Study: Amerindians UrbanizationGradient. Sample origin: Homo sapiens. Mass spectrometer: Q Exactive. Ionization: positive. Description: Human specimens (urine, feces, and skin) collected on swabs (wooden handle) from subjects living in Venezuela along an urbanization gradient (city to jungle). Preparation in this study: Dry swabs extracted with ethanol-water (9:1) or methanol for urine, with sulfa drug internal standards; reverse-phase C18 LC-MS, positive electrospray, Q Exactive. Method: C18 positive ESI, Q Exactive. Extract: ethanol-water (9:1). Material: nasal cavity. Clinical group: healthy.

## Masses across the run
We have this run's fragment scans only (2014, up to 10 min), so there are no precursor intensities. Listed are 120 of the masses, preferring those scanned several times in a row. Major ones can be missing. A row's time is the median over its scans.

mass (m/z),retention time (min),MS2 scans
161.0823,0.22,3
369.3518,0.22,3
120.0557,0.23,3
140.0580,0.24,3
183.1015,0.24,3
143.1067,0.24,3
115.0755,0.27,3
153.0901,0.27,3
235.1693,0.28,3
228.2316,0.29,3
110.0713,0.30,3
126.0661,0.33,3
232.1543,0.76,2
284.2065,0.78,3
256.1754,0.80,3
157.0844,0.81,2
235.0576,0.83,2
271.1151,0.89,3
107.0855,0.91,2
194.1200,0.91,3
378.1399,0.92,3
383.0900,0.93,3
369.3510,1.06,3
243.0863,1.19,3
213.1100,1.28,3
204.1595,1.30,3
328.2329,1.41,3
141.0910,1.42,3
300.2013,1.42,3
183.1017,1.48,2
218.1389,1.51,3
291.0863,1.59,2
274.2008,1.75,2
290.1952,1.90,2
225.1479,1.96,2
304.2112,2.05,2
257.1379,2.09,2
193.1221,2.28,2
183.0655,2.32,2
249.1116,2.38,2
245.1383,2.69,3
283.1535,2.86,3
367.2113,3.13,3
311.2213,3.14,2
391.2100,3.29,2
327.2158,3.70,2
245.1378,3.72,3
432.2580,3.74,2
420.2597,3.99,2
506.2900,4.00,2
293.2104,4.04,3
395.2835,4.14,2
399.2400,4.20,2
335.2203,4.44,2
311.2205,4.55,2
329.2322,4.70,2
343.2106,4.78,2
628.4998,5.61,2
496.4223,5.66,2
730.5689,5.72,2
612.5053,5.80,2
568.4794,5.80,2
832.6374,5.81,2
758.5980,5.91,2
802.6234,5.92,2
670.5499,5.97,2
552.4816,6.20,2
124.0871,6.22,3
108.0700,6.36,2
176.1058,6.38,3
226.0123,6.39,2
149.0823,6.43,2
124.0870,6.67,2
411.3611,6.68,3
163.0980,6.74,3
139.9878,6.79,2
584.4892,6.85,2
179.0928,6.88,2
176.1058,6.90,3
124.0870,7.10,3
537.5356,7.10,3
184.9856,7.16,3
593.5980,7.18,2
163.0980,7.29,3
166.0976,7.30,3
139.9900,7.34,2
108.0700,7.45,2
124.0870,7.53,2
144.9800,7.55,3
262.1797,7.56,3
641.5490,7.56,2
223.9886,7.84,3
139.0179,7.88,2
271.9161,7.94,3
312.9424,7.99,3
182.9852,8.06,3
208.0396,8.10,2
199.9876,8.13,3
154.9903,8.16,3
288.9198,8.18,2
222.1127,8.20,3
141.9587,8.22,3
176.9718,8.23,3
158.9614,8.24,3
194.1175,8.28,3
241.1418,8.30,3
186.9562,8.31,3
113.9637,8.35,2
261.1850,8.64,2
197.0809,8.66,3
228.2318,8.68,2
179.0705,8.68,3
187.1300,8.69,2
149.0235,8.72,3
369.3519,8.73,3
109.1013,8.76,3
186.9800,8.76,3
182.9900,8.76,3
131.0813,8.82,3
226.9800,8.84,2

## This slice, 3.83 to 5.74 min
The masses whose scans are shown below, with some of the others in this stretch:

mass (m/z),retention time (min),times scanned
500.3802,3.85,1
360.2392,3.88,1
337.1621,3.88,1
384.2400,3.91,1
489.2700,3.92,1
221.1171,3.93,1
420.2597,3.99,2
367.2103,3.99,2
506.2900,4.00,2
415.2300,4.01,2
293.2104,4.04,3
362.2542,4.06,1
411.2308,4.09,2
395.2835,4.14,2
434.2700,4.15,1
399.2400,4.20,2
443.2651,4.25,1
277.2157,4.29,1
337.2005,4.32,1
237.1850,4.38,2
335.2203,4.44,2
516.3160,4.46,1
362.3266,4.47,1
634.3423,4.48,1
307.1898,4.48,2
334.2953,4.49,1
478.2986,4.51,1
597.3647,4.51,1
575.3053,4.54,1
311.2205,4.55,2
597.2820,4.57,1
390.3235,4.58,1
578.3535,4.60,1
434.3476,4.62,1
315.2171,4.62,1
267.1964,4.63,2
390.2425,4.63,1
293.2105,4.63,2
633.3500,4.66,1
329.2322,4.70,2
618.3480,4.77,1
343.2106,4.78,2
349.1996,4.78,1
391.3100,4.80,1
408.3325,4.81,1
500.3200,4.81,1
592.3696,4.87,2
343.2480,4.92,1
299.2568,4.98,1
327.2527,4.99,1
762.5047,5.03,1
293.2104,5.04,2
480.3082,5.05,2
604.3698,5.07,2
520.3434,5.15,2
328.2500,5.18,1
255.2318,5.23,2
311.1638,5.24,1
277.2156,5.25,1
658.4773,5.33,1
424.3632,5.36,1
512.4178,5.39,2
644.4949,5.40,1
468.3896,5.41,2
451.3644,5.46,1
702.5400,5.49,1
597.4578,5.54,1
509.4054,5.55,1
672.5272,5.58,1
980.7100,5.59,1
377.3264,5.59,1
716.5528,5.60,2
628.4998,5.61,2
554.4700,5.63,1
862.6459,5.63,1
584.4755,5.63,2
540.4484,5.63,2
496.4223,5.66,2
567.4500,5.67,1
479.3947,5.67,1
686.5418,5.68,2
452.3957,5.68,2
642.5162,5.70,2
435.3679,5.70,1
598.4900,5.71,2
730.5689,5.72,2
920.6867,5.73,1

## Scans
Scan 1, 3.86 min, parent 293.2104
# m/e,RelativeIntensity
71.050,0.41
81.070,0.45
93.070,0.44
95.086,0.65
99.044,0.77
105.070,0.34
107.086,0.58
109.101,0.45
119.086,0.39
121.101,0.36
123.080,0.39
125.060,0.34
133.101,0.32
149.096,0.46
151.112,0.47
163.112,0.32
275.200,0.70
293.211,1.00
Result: Composition C18H29O3+; not identified further. (p = 1.00) Likely class: Fatty Acyls.

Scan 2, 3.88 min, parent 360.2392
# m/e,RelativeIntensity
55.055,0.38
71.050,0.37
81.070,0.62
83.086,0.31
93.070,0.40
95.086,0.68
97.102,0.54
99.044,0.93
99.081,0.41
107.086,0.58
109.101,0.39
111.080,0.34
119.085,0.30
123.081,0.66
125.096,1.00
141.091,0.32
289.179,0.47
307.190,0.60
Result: C18H34NO6+; most likely C18H30O6 as [M+NH4]+. No structure assigned. (p = 0.98)

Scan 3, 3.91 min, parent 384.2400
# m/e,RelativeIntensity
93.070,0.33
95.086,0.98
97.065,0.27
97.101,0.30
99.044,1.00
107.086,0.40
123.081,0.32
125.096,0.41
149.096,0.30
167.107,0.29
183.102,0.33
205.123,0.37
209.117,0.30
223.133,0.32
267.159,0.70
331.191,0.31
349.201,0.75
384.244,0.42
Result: C20H34NO6+; most likely C20H30O6 as [M+NH4]+. No structure assigned. (p = 0.94)

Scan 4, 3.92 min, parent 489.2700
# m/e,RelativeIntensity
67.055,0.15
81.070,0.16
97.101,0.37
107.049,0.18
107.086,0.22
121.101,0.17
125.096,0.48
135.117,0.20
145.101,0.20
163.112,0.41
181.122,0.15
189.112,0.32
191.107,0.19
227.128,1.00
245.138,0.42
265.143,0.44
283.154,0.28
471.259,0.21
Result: Composition C24H41O10+; not identified further. (p = 0.98)

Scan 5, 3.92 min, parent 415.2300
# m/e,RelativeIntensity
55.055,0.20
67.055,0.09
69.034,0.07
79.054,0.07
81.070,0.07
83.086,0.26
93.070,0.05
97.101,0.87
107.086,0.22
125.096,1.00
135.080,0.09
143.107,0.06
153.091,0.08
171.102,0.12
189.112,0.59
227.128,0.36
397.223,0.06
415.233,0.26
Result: Composition C21H35O8+; not identified further. (p = 0.94)

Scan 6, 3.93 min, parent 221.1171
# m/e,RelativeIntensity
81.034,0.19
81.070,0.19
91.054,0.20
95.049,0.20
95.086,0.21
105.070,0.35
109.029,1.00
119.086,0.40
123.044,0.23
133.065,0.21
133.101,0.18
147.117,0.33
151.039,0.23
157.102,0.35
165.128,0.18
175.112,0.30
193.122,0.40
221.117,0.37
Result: Composition C13H17O3+; not identified further. (p = 1.00)

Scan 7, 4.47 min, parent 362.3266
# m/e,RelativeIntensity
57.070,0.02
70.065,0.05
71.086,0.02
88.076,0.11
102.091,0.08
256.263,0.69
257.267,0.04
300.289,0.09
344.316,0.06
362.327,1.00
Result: C20H44NO4+; most likely C20H43NO4 as [M+H]+. No structure assigned. (p = 0.98).
Ranked candidates for C20H43NO4 [M+H]+: CCCCCCCCCCCCN(CCO)CCOCCOCCO (in silico) 0.15; CCCCCCCCCCCCN(CCOCCO)CCOCCO 0.06; not listed 0.79

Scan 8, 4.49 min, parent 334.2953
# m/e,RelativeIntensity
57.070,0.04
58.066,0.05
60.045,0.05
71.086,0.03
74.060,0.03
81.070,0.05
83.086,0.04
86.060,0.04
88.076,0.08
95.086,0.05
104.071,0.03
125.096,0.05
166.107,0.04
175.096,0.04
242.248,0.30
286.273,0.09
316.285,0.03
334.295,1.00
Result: Ion formula probably C18H40NO4+. (p = 0.63)

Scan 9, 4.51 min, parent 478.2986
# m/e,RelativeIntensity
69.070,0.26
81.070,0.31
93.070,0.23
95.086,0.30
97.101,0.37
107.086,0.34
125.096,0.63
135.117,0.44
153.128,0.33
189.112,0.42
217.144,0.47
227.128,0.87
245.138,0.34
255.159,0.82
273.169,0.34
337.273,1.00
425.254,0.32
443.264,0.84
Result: Ion formula probably C23H44NO9+.

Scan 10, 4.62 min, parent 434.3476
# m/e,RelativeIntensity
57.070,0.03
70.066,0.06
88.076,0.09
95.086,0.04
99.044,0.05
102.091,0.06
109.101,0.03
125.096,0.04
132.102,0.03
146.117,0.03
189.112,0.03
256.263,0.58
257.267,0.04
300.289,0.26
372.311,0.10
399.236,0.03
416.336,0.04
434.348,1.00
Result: Level 4: C23H47NO6 | [M+H]+.

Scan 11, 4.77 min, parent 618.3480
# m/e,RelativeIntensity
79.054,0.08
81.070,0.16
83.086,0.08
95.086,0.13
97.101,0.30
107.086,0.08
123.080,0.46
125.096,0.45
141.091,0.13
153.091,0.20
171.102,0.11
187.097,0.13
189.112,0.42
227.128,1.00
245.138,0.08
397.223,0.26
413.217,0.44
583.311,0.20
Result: Composition C30H52NO12+; not identified further. Another ion of the same compound would help confirm this. (p = 0.91)

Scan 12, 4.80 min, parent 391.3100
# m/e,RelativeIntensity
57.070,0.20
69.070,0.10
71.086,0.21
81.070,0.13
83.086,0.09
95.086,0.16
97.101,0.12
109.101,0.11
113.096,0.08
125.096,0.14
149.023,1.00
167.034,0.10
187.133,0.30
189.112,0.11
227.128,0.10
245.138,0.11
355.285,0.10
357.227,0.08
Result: Small ions: 97.101 C7H13+, 95.086 C7H11+, 81.070 C6H9+, 71.086 C5H11+, 57.070 C4H9+. Formula: undetermined. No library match.

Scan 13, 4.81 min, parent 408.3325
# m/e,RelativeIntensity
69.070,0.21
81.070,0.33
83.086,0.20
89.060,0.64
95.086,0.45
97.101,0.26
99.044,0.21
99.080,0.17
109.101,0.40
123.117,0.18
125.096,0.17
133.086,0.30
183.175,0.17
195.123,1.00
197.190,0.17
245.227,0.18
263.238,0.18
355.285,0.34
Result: C21H46NO6+; most likely C21H42O6 as [M+NH4]+. No structure assigned. (p = 0.97)

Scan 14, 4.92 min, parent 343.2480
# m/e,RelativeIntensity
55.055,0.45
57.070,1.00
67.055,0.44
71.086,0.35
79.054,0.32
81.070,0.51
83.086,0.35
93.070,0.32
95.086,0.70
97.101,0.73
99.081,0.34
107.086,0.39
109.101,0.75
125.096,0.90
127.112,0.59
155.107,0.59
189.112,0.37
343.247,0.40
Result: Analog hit: MG 16:1 | [M+H-H2O]+ | delta +31.9898 | +O2. Ion formula C19H35O5+. The scaffold is a hypothesis.

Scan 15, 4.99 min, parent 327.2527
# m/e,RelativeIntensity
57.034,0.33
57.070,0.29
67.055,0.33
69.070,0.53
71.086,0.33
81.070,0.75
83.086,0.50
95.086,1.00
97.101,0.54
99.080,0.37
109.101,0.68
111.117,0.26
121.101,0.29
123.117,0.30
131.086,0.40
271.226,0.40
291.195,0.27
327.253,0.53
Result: Composition C19H35O4+; not identified further. (p = 0.99)

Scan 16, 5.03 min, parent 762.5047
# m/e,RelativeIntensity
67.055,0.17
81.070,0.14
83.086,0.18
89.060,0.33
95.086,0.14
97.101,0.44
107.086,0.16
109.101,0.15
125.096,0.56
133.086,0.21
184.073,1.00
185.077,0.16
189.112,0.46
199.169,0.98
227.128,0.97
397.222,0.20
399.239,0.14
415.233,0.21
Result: Formula only (level 4): ion C43H73NO8P+; adduct uncertain.

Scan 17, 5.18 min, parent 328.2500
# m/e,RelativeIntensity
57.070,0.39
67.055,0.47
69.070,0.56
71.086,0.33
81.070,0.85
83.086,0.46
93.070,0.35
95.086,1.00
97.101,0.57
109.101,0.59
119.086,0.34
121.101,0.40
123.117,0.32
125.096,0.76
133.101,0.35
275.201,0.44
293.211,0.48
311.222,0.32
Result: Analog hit: Neodihydroprotolichesterinic acid | CC1C(=O)OC(CCCCCCCCCC(C)(C)C)C1C(=O)O | [M+NH4]+ | delta -16.0313 | -CH4. So [M+NH4]+ of C18H30O4. The link is tentative.

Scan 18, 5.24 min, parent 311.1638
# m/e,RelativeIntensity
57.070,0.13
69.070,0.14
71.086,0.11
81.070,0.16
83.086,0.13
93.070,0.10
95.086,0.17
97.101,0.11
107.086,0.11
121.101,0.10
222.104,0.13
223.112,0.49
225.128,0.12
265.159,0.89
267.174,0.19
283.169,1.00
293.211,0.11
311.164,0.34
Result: Composition C20H23O3+; not identified further. (p = 0.97)

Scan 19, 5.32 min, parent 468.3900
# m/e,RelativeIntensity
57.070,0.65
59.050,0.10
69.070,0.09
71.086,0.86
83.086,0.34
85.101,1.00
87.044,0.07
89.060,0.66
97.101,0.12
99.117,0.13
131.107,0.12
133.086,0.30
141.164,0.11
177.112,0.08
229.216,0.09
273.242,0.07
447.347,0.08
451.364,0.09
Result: Tentatively Hexaethylene glycol monododecyl ether, CCCCCCCCCCCCOCCOCCOCCOCCOCCOCCO or a related isomer (C24H50O7, [M+NH4]+). (p = 0.53) Likely class: Organooxygen compounds.

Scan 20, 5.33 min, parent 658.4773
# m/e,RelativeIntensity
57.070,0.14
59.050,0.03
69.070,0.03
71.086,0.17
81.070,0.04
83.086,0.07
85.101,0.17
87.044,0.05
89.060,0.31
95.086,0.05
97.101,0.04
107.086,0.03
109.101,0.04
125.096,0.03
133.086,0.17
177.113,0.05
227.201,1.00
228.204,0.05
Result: Ion formula probably C32H68NO12+. This scan alone may not settle the call. (p = 0.64).
Ranked candidates for C32H64O12 [M+NH4]+: CCCCCCCCCCCC(=O)OCCOCCOCCOCCOCCOCCOCCOCCOCCOCCO 0.37; not listed 0.63

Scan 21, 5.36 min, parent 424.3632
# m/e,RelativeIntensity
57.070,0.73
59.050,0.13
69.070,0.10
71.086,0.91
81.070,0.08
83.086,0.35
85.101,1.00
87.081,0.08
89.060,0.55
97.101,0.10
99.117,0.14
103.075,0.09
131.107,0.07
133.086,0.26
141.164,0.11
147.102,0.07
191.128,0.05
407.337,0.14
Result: C22H50NO6+; most likely C22H46O6 as [M+NH4]+. No structure assigned. (p = 0.92) Likely class: Organooxygen compounds.

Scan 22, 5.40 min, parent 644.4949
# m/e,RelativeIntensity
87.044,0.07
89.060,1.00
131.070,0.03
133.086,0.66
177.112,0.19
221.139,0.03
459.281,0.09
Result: C32H70NO11+; most likely C32H66O11 as [M+NH4]+. No structure assigned. (p = 0.90). Likely class: Organooxygen compounds.
Ranked candidates for C32H66O11 [M+NH4]+: CCCCCCCCCCCCOCCOCCOCCOCCOCCOCCOCCOCCOCCOCCO 0.37; CC(C)CC(C)CC(CC(C)C)OCCOCCOCCOCCOCCOCCOCCOCCOCCOCCO 0.06; CCCCCCCCCCC(C)OCCOCCOCCOCCOCCOCCOCCOCCOCCOCCO (in silico) 0.04; not listed 0.53

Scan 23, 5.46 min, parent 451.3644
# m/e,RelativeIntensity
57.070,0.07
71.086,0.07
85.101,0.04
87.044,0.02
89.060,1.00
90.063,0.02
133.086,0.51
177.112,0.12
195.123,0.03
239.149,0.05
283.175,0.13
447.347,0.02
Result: Comes out with scan 19, and together they fit one molecule, C24H50O7, as [M+NH4]+ there and [M+H]+ here. Tentatively Hexaethylene glycol monododecyl ether, CCCCCCCCCCCCOCCOCCOCCOCCOCCOCCO or a related isomer (C24H50O7, [M+H]+). (p = 0.55) Likely class: Organooxygen compounds.

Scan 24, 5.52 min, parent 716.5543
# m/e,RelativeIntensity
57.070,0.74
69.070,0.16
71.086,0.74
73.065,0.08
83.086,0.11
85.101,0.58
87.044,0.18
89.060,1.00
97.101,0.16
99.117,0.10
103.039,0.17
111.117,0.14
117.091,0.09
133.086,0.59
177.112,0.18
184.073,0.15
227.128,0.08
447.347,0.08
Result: Tentatively CCCCCCCCCCCCCCOCCOCCOCCOCCOCCOCCOCCOCCOCCOCCOCCO or a related isomer (C36H74O12, [M+NH4]+). (p = 0.54) Likely class: Organooxygen compounds.

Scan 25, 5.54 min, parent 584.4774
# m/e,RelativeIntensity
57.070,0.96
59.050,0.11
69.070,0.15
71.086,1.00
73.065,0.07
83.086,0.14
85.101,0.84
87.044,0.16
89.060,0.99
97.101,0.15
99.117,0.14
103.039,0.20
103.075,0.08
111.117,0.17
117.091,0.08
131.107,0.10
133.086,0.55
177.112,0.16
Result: Small ions: 133.086 C6H13O3+, 89.060 C4H9O2+, 85.101 C6H13+, 71.086 C5H11+, 57.070 C4H9+. Formula: undetermined. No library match.

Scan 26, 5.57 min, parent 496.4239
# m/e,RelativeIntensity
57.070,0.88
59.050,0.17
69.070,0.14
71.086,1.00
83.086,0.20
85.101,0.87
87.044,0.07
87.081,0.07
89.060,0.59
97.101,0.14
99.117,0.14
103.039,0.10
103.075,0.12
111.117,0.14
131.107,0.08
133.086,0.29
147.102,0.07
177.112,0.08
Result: C26H58NO7+; most likely C26H54O7 as [M+NH4]+. No structure assigned. (p = 0.78). Likely class: Organooxygen compounds.
Ranked candidates for C26H54O7 [M+NH4]+: 3,6,9,12,15,18-Hexaoxadotriacontan-1-ol, CCCCCCCCCCCCCCOCCOCCOCCOCCOCCOCCO 0.06; CCCCCCCCCCCCCOCCOCCOCCOCCOCCOCCOC 0.04; not listed 0.90

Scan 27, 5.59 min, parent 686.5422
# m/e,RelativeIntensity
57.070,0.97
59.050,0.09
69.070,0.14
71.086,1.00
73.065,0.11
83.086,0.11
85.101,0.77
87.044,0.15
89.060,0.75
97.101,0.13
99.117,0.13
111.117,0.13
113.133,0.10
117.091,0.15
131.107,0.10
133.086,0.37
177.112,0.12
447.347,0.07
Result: Tentatively CCCCCCCCCCCCCCCOCCOCCOCCOCCOCCOCCOCCOCCOCCOCCO or a related isomer (C35H72O11, [M+NH4]+). (p = 0.52). Likely class: Organooxygen compounds.
Ranked candidates for C35H72O11 [M+NH4]+: CCCCCCCCCCCCCCCOCCOCCOCCOCCOCCOCCOCCOCCOCCOCCO 0.40; not listed 0.60

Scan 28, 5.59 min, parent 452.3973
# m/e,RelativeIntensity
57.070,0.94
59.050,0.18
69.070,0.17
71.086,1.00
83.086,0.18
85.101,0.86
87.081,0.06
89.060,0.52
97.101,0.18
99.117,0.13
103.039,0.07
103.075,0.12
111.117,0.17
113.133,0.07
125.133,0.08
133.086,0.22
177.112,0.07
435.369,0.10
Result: Tentatively CCCCCCCCCCCCCCOCCOCCOCCOCCOCCO or a related isomer (C24H50O6, [M+NH4]+). (p = 0.51). Likely class: Organooxygen compounds.
Ranked candidates for C24H50O6 [M+NH4]+: CCCCCCCCCCCCCCOCCOCCOCCOCCOCCO 0.35; not listed 0.65

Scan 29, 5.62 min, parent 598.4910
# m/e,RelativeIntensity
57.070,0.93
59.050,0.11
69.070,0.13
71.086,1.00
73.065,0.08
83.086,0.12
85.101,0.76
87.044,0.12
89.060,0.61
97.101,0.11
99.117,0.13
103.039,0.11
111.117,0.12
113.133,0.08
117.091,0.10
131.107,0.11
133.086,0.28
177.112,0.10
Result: Tentatively CCCCCCCCCCCCCCCOCCOCCOCCOCCOCCOCCOCCOCCO or a related isomer (C31H64O9, [M+NH4]+). (p = 0.62) Likely class: Organooxygen compounds.

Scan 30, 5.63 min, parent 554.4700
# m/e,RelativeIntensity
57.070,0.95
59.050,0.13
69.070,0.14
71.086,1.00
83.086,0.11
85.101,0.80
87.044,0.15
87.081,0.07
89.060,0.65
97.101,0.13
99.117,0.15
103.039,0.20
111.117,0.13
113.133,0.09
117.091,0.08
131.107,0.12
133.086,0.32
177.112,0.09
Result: Small ions: 133.086 C6H13O3+, 89.060 C4H9O2+, 85.101 C6H13+, 71.086 C5H11+, 57.070 C4H9+. Formula: undetermined. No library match.

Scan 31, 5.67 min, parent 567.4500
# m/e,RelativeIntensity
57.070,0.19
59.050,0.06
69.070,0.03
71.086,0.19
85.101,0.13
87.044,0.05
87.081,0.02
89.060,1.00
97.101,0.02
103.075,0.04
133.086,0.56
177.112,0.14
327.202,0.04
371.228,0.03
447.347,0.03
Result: Tentatively CCCCCCCCCCCCCCOCCOCCOCCOCCOCCOCCOCCOCCO or a related isomer (C30H62O9, [M+H]+). (p = 0.51) Likely class: Organooxygen compounds.

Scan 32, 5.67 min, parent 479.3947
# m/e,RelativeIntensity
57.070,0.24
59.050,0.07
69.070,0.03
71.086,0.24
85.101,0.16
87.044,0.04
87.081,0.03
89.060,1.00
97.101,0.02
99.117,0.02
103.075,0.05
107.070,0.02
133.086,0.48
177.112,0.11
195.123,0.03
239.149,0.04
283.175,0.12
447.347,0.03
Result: Comes out with scan 26, and the two masses fit one molecule, C26H54O7, as [M+NH4]+ there and [M+H]+ here. Tentatively 3,6,9,12,15,18-Hexaoxadotriacontan-1-ol, CCCCCCCCCCCCCCOCCOCCOCCOCCOCCOCCO or a related isomer (C26H54O7, [M+H]+). (p = 0.66) Likely class: Organooxygen compounds.

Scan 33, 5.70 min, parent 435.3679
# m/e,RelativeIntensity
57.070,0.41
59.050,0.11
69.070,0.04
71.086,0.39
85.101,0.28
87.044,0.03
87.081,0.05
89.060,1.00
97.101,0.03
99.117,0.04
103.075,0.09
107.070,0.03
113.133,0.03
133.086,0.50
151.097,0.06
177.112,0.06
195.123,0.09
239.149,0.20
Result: Comes out with scan 28, and the two masses fit one molecule, C24H50O6, as [M+NH4]+ there and [M+H]+ here. Tentatively CCCCCCCCCCCCCCOCCOCCOCCOCCOCCO or a related isomer (C24H50O6, [M+H]+). (p = 0.53) Likely class: Organooxygen compounds.

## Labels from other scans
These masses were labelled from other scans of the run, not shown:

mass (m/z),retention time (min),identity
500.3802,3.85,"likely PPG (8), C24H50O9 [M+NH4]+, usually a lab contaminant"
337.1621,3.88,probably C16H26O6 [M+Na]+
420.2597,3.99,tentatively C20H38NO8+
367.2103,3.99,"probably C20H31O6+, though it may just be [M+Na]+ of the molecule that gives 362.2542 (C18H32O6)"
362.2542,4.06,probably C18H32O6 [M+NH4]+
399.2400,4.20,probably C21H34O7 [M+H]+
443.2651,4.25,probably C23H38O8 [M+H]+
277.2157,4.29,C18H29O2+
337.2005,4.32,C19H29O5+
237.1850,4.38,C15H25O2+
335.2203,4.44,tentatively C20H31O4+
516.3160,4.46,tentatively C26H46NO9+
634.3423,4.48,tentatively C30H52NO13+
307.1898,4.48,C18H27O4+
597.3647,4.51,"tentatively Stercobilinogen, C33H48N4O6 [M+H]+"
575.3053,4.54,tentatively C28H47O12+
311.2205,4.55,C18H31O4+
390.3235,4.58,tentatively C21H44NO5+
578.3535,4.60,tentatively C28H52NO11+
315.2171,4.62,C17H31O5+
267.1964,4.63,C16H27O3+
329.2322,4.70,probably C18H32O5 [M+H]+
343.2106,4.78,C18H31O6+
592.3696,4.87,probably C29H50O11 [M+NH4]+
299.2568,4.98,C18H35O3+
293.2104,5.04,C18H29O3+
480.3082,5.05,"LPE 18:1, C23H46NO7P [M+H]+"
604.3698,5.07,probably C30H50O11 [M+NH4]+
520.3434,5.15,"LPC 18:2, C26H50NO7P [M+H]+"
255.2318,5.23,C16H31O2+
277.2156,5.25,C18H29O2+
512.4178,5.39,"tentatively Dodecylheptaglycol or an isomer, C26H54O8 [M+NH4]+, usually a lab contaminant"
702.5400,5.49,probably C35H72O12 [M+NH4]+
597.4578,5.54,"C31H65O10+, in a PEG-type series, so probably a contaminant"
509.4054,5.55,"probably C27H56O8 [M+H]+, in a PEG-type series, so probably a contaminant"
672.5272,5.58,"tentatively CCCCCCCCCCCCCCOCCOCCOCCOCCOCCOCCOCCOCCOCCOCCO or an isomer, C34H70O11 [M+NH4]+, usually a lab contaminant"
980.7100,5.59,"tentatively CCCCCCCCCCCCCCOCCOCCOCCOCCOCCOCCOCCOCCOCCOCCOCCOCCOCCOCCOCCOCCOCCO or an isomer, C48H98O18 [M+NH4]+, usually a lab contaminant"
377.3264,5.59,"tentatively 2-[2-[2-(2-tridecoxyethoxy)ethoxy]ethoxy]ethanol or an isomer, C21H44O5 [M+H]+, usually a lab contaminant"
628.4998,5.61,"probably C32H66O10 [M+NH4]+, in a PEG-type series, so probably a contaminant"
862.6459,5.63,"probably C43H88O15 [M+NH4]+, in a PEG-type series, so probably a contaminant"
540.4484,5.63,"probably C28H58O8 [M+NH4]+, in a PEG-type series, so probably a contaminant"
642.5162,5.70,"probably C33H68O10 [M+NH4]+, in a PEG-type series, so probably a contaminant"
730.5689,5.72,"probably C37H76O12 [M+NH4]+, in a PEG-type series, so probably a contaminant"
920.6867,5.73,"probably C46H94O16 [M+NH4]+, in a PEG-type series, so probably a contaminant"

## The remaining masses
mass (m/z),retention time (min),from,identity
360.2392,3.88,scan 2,probably C18H30O6 [M+NH4]+
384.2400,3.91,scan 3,probably C20H30O6 [M+NH4]+
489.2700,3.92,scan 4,C24H41O10+
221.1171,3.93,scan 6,C13H17O3+
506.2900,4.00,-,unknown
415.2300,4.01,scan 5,C21H35O8+
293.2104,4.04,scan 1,C18H29O3+
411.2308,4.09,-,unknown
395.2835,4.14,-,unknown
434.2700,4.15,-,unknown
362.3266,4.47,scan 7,probably C20H43NO4 [M+H]+
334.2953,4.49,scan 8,tentatively C18H40NO4+
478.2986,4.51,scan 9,tentatively C23H44NO9+
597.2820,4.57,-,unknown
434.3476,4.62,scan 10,probably C23H47NO6 [M+H]+
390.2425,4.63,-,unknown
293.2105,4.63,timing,probably [M+H-2H2O]+ of the molecule that gives 329.2322 (C18H32O5)
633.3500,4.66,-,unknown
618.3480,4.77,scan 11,probably C30H52NO12+
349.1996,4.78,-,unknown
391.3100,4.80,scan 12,unknown
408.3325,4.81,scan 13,probably C21H42O6 [M+NH4]+
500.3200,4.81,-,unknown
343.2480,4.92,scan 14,C19H35O5+
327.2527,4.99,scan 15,C19H35O4+
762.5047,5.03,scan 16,C43H73NO8P+
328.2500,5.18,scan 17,probably C18H30O4 [M+NH4]+
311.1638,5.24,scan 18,C20H23O3+
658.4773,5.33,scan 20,tentatively C32H68NO12+
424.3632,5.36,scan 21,probably C22H46O6 [M+NH4]+
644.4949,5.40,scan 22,"probably C32H66O11 [M+NH4]+, in a PEG-type series, so probably a contaminant"
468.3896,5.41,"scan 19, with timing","probably [M+NH4]+ of the molecule that gives 451.3644 (tentatively Hexaethylene glycol monododecyl ether or an isomer), usually a lab contaminant"
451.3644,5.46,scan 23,"tentatively Hexaethylene glycol monododecyl ether or an isomer, C24H50O7 [M+H]+, usually a lab contaminant"
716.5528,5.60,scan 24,"tentatively CCCCCCCCCCCCCCOCCOCCOCCOCCOCCOCCOCCOCCOCCOCCOCCO or an isomer, C36H74O12 [M+NH4]+, usually a lab contaminant"
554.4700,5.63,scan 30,unknown
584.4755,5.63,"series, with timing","probably [M+NH4]+ of the molecule that gives 567.4500 (tentatively CCCCCCCCCCCCCCOCCOCCOCCOCCOCCOCCOCCOCCO or an isomer), usually a lab contaminant"
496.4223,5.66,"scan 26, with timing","probably [M+NH4]+ of the molecule that gives 479.3947 (tentatively 3,6,9,12,15,18-Hexaoxadotriacontan-1-ol or an isomer), usually a lab contaminant"
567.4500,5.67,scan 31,"tentatively CCCCCCCCCCCCCCOCCOCCOCCOCCOCCOCCOCCOCCO or an isomer, C30H62O9 [M+H]+, usually a lab contaminant"
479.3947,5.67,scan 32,"tentatively 3,6,9,12,15,18-Hexaoxadotriacontan-1-ol or an isomer, C26H54O7 [M+H]+, usually a lab contaminant"
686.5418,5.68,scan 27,"tentatively CCCCCCCCCCCCCCCOCCOCCOCCOCCOCCOCCOCCOCCOCCOCCO or an isomer, C35H72O11 [M+NH4]+, usually a lab contaminant"
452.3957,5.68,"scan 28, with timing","probably [M+NH4]+ of the molecule that gives 435.3679 (tentatively CCCCCCCCCCCCCCOCCOCCOCCOCCOCCO or an isomer), usually a lab contaminant"
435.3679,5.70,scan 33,"tentatively CCCCCCCCCCCCCCOCCOCCOCCOCCOCCO or an isomer, C24H50O6 [M+H]+, usually a lab contaminant"
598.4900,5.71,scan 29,"tentatively CCCCCCCCCCCCCCCOCCOCCOCCOCCOCCOCCOCCOCCO or an isomer, C31H64O9 [M+NH4]+, usually a lab contaminant"

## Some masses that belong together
- At 4.70 min, 2 masses probably come from one molecule, C18H32O5: 329.2322 [M+H]+ and 293.2105 [M+H-2H2O]+.
- At 5.46 min, 2 masses probably come from one molecule, tentatively Hexaethylene glycol monododecyl ether or an isomer (C24H50O7), usually a lab contaminant: 451.3644 [M+H]+ and 468.3896 [M+NH4]+.
- At 5.67 min, 2 masses probably come from one molecule, tentatively CCCCCCCCCCCCCCOCCOCCOCCOCCOCCOCCOCCOCCO or an isomer (C30H62O9), usually a lab contaminant: 567.4500 [M+H]+ and 584.4755 [M+NH4]+.
- At 5.67 min, 2 masses probably come from one molecule, tentatively 3,6,9,12,15,18-Hexaoxadotriacontan-1-ol or an isomer (C26H54O7), usually a lab contaminant: 479.3947 [M+H]+ and 496.4223 [M+NH4]+.
- At 5.70 min, 2 masses probably come from one molecule, tentatively CCCCCCCCCCCCCCOCCOCCOCCOCCOCCO or an isomer (C24H50O6), usually a lab contaminant: 435.3679 [M+H]+ and 452.3957 [M+NH4]+.